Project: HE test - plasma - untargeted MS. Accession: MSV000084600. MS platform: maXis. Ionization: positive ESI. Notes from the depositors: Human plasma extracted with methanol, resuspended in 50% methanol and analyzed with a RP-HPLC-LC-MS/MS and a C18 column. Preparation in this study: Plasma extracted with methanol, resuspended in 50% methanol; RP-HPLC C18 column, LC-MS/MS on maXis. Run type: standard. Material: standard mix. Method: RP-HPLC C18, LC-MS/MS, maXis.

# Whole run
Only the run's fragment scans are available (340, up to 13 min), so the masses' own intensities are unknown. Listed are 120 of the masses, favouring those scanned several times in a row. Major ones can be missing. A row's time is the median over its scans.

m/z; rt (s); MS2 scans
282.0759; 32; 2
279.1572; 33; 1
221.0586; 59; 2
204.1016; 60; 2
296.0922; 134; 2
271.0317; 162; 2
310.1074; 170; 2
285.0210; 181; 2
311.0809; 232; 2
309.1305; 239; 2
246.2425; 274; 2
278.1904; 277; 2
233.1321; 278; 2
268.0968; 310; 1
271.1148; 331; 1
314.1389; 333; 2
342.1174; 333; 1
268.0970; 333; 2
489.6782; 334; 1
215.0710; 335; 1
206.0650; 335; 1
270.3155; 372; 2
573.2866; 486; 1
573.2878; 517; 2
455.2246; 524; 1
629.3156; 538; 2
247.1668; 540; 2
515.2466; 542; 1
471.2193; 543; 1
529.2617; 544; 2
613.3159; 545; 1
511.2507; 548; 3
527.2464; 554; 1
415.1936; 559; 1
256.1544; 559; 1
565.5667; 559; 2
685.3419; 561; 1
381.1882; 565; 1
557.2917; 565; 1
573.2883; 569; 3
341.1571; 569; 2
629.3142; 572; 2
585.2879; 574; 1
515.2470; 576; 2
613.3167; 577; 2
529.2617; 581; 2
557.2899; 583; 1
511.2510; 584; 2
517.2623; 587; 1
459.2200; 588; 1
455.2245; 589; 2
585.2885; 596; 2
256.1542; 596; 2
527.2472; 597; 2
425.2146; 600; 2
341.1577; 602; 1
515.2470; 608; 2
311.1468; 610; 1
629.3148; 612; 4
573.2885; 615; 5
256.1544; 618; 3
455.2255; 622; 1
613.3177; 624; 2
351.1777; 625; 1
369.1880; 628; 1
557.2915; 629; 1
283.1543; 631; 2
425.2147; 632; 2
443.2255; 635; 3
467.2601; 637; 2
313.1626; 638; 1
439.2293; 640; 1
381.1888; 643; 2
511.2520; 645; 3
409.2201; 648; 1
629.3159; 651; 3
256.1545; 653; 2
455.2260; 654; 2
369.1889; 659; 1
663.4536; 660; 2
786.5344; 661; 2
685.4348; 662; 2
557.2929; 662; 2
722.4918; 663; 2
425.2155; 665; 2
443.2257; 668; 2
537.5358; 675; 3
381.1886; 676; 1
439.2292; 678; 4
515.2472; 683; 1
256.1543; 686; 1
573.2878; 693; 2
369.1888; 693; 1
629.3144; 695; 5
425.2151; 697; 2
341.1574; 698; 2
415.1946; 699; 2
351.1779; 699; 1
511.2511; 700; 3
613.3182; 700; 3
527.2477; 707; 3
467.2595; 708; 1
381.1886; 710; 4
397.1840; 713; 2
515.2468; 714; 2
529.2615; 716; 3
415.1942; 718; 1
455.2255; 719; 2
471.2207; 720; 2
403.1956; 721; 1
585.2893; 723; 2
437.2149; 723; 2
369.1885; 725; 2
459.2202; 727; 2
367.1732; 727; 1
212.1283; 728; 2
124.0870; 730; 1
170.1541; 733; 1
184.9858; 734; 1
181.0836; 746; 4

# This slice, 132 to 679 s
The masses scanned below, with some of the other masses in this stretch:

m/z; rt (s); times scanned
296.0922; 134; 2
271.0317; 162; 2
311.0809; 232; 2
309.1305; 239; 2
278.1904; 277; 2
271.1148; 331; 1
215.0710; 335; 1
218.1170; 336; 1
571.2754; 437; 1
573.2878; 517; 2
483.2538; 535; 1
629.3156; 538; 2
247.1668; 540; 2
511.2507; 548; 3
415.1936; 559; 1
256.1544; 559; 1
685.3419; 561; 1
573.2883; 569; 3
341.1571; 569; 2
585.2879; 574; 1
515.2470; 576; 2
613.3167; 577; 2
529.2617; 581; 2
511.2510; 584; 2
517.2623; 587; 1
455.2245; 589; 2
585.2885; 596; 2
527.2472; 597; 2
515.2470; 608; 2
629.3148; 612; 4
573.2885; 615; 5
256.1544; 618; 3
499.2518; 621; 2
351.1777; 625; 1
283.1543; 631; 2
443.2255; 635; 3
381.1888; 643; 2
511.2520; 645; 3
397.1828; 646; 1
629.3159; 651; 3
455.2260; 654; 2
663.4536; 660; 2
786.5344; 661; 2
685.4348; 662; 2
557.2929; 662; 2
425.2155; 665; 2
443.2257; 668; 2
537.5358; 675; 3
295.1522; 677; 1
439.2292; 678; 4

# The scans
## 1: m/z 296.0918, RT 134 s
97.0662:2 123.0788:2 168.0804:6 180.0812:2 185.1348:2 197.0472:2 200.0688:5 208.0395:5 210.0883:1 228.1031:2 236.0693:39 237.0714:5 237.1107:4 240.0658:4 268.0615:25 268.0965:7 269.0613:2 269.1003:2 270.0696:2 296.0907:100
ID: Losses from the precursor: CO to 268.0965, C2H4 to 268.0615. Formula: undetermined. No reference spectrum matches.

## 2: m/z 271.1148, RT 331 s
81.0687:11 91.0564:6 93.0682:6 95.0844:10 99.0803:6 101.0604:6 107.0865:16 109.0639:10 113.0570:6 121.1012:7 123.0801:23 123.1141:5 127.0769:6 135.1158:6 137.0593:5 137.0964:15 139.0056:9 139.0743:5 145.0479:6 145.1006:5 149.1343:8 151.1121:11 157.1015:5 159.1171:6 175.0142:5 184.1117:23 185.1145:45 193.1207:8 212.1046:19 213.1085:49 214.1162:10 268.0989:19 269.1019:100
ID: Losses from the precursor: C3H2O3 to 185.1145. Fragments with one fitting formula: 159.1171 C12H15+, 99.0803 C6H11O+. Formula: undetermined. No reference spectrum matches.

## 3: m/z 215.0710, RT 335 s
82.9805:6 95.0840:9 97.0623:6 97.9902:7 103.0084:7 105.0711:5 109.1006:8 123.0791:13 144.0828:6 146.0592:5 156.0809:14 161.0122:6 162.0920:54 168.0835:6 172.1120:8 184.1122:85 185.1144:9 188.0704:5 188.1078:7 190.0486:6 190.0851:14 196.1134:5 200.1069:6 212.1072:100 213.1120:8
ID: Formula: undetermined. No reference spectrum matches.

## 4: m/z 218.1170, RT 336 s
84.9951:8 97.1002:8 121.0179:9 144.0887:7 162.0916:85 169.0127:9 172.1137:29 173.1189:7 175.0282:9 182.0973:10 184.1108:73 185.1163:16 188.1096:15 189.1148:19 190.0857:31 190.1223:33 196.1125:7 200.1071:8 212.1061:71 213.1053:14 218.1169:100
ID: Losses from the precursor: CO to 190.1223, C2H4 to 190.0857. Formula: undetermined. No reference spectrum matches.

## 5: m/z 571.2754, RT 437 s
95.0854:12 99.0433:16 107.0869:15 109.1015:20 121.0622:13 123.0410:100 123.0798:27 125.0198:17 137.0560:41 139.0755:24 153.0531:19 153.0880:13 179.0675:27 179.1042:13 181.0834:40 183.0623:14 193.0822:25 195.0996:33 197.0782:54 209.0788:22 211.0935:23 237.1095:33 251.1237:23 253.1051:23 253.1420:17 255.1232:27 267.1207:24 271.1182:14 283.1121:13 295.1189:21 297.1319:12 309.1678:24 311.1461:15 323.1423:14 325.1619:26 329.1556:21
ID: Fragments with one fitting formula: 139.0755 C8H11O2+, 109.1015 C8H13+, 95.0854 C7H11+. Formula: undetermined. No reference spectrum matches.

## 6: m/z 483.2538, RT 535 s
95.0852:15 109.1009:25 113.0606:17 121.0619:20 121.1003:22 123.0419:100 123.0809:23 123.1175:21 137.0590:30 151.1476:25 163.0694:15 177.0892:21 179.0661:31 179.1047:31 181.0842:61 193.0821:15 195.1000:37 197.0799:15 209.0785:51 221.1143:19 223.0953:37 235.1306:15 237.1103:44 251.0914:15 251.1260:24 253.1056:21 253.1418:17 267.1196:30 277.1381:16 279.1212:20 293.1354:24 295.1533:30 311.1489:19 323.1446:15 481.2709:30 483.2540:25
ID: Fragments with one fitting formula: 151.1476 C11H19+, 109.1009 C8H13+, 95.0852 C7H11+. Formula: undetermined. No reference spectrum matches.

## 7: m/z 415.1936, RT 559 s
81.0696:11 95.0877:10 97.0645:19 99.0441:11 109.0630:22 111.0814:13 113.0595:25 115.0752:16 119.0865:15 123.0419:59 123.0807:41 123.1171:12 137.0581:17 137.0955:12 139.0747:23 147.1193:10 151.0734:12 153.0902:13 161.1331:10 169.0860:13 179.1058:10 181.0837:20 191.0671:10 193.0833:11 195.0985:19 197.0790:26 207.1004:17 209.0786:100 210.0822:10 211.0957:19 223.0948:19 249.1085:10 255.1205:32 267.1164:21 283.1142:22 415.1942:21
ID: Fragments with one fitting formula: 123.1171 C9H15+, 115.0752 C6H11O2+, 113.0595 C6H9O2+, 99.0441 C5H7O2+, 97.0645 C6H9O+, 81.0696 C6H9+. Formula: undetermined. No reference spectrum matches.

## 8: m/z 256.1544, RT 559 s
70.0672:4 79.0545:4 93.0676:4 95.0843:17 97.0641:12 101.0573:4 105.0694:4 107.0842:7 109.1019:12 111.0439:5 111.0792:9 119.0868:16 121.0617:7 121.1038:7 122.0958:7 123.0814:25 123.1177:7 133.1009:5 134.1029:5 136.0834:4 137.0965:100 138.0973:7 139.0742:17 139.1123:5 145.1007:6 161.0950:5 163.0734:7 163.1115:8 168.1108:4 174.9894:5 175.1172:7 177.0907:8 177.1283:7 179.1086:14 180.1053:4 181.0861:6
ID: Ion formula probably C13H22NO4+. This spectrum alone may not be enough to confirm it.
Peak formulas, by exact mass: 177.1283 = C12H17O+ | 163.1115 = C11H15O+ | 145.1007 = C11H13+ | 139.1123 = C9H15O+ | 133.1009 = C10H13+ | 123.1177 = C9H15+ | 122.0958 = C8H12N+ | 111.0439 = C6H7O2+ | 109.1019 = C8H13+ | 105.0694 = C8H9+ | 97.0641 = C6H9O+

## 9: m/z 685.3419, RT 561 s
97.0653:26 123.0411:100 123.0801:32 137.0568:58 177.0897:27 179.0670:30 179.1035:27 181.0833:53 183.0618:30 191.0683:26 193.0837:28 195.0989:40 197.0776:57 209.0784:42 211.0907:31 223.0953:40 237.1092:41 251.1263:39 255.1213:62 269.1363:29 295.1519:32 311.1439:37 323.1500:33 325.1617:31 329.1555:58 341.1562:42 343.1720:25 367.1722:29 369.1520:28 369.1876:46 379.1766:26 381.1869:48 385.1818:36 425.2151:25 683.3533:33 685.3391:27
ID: Fragments with one fitting formula: 97.0653 C6H9O+. Formula: undetermined. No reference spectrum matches.

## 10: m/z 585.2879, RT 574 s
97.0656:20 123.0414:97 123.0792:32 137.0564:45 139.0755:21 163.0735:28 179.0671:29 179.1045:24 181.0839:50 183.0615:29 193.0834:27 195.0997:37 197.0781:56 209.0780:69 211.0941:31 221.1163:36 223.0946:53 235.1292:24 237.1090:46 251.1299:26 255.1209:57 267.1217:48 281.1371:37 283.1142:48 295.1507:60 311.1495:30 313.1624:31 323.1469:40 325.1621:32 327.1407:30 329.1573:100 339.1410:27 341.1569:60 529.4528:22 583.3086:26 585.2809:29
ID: Fragments with one fitting formula: 139.0755 C8H11O2+. Formula: undetermined. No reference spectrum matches.

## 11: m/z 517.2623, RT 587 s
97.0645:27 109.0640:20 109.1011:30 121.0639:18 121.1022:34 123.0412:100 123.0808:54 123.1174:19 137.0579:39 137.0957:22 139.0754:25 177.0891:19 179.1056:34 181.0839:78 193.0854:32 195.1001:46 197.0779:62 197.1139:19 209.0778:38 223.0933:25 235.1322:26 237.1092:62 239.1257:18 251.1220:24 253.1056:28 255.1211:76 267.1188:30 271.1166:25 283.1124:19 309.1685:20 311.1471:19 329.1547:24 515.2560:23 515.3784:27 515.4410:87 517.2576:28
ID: Fragments with one fitting formula: 139.0754 C8H11O2+, 123.1174 C9H15+, 109.1011 C8H13+, 97.0645 C6H9O+. Formula: undetermined. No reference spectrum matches.

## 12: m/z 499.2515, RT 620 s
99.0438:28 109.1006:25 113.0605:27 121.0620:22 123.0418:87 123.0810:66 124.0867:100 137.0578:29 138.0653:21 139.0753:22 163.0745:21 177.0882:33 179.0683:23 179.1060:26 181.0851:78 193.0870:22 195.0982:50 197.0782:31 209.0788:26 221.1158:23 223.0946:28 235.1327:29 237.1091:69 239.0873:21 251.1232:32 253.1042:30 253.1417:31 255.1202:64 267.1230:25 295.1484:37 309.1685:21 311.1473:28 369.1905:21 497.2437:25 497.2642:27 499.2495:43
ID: Ion formula probably C23H40NaO10+.
Peak formulas, by exact mass: 369.1905 = C19H29O7+ | 311.1473 = C14H24NaO6+ | 309.1685 = C17H25O5+ | 253.1417 = C12H22NaO4+ | 253.1042 = C11H18NaO5+ | 179.1060 = C11H15O2+ | 139.0753 = C8H11O2+ | 113.0605 = C6H9O2+ | 109.1006 = C8H13+ | 99.0438 = C5H7O2+

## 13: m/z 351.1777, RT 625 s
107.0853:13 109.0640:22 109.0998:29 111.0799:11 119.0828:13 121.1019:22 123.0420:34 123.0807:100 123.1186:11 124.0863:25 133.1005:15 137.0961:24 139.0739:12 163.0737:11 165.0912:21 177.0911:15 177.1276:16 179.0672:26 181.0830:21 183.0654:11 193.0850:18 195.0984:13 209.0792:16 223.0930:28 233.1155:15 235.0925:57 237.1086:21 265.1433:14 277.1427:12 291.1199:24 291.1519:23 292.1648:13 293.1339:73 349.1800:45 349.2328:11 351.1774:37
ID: Ion formula probably C17H28NaO6+. This spectrum alone may not be enough to confirm it.
Peak formulas, by exact mass: 351.1774 = C17H28NaO6+ precursor | 291.1199 = C14H20NaO5+ | 277.1427 = C16H21O4+ | 265.1433 = C15H21O4+ | 233.1155 = C12H18NaO3+ | 177.1276 = C12H17O+ | 165.0912 = C10H13O2+ | 139.0739 = C6H12NaO2+ | 133.1005 = C10H13+ | 111.0799 = C7H11O+ | 109.0640 = C7H9O+ | 107.0853 = C8H11+

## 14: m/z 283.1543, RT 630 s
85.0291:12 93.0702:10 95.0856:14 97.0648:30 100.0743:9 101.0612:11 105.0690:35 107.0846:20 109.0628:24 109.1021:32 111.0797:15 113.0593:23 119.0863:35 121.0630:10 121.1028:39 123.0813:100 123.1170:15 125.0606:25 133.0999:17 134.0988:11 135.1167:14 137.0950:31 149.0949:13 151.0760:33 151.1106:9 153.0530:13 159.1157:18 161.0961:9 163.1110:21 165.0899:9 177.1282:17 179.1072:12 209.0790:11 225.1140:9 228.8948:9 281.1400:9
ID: Fragments with one fitting formula: 135.1167 C10H15+, 123.1170 C9H15+, 113.0593 C6H9O2+, 97.0648 C6H9O+, 95.0856 C7H11+, 93.0702 C7H9+. Formula: undetermined. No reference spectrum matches.

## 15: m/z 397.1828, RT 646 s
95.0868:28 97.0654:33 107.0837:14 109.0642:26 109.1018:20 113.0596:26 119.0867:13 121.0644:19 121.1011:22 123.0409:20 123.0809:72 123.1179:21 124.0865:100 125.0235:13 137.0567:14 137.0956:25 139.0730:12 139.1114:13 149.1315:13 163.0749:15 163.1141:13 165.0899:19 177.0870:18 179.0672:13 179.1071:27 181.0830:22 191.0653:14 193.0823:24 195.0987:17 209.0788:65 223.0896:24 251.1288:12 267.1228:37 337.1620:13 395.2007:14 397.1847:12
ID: Losses from the precursor: C2H4O2 to 337.1620. Fragments with one fitting formula: 139.1114 C9H15O+, 125.0235 C6H5O3+, 113.0596 C6H9O2+. Formula: undetermined. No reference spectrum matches.

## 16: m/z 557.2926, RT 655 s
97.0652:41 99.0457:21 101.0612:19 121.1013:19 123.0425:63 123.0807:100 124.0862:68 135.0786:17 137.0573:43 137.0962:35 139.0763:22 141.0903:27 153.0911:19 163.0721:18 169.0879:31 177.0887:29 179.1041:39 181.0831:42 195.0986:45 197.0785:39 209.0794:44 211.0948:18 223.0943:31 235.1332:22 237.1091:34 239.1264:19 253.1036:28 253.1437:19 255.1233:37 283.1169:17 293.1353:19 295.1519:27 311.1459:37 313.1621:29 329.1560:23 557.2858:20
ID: Fragments with one fitting formula: 153.0911 C9H13O2+, 97.0652 C6H9O+. Formula: undetermined. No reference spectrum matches.

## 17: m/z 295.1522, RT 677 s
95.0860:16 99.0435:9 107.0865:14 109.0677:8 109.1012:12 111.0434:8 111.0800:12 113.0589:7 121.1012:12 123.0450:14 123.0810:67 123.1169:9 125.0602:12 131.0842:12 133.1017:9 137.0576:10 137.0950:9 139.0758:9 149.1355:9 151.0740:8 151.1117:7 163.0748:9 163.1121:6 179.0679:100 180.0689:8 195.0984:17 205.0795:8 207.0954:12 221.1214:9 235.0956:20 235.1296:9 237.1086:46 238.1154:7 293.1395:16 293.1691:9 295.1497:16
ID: Fragments with one fitting formula: 151.1117 C10H15O+, 139.0758 C8H11O2+, 125.0602 C7H9O2+, 123.1169 C9H15+, 111.0800 C7H11O+, 109.1012 C8H13+, 95.0860 C7H11+. Formula: undetermined. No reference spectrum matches.

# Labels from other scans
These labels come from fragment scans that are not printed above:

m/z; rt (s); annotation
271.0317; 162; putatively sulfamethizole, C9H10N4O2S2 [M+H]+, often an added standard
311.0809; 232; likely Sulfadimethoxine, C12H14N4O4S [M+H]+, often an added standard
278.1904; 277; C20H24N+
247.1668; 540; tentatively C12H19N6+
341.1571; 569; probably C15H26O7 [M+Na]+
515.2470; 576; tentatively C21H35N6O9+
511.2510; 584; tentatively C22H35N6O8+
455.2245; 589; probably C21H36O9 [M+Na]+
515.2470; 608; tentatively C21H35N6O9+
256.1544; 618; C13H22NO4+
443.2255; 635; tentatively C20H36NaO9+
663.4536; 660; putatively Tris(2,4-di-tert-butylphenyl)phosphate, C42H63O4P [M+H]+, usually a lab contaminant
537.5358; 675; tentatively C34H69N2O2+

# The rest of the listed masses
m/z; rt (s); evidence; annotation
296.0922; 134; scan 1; unassigned
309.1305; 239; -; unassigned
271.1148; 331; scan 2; unassigned
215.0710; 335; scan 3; unassigned
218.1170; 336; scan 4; unassigned
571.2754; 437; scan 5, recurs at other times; unassigned (perhaps background, or a peak's tail)
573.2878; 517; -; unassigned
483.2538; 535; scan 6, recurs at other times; unassigned (perhaps background, or a peak's tail)
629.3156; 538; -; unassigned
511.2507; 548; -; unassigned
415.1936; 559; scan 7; unassigned
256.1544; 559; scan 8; tentatively C13H22NO4+
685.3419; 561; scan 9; unassigned
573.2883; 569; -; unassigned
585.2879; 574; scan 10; unassigned
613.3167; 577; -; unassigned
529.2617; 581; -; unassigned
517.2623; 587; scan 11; unassigned
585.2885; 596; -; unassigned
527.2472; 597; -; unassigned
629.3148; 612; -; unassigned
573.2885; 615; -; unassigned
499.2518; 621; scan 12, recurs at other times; tentatively C23H40NaO10+ (perhaps background, or a peak's tail)
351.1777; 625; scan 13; tentatively C17H28NaO6+
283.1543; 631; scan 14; unassigned
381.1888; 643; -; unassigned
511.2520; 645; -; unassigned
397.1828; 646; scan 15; unassigned
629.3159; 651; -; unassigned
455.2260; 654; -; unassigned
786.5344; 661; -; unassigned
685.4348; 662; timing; probably [M+Na]+ of the molecule that gives 663.4536 (putatively Tris(2,4-di-tert-butylphenyl)phosphate), usually a lab contaminant
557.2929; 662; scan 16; unassigned
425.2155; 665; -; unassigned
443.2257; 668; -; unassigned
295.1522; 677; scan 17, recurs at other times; unassigned (perhaps background, or a peak's tail)
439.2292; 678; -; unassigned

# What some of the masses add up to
- At 660 s, 2 masses probably come from one molecule, putatively Tris(2,4-di-tert-butylphenyl)phosphate (C42H63O4P), usually a lab contaminant: 663.4536 [M+H]+ and 685.4348 [M+Na]+.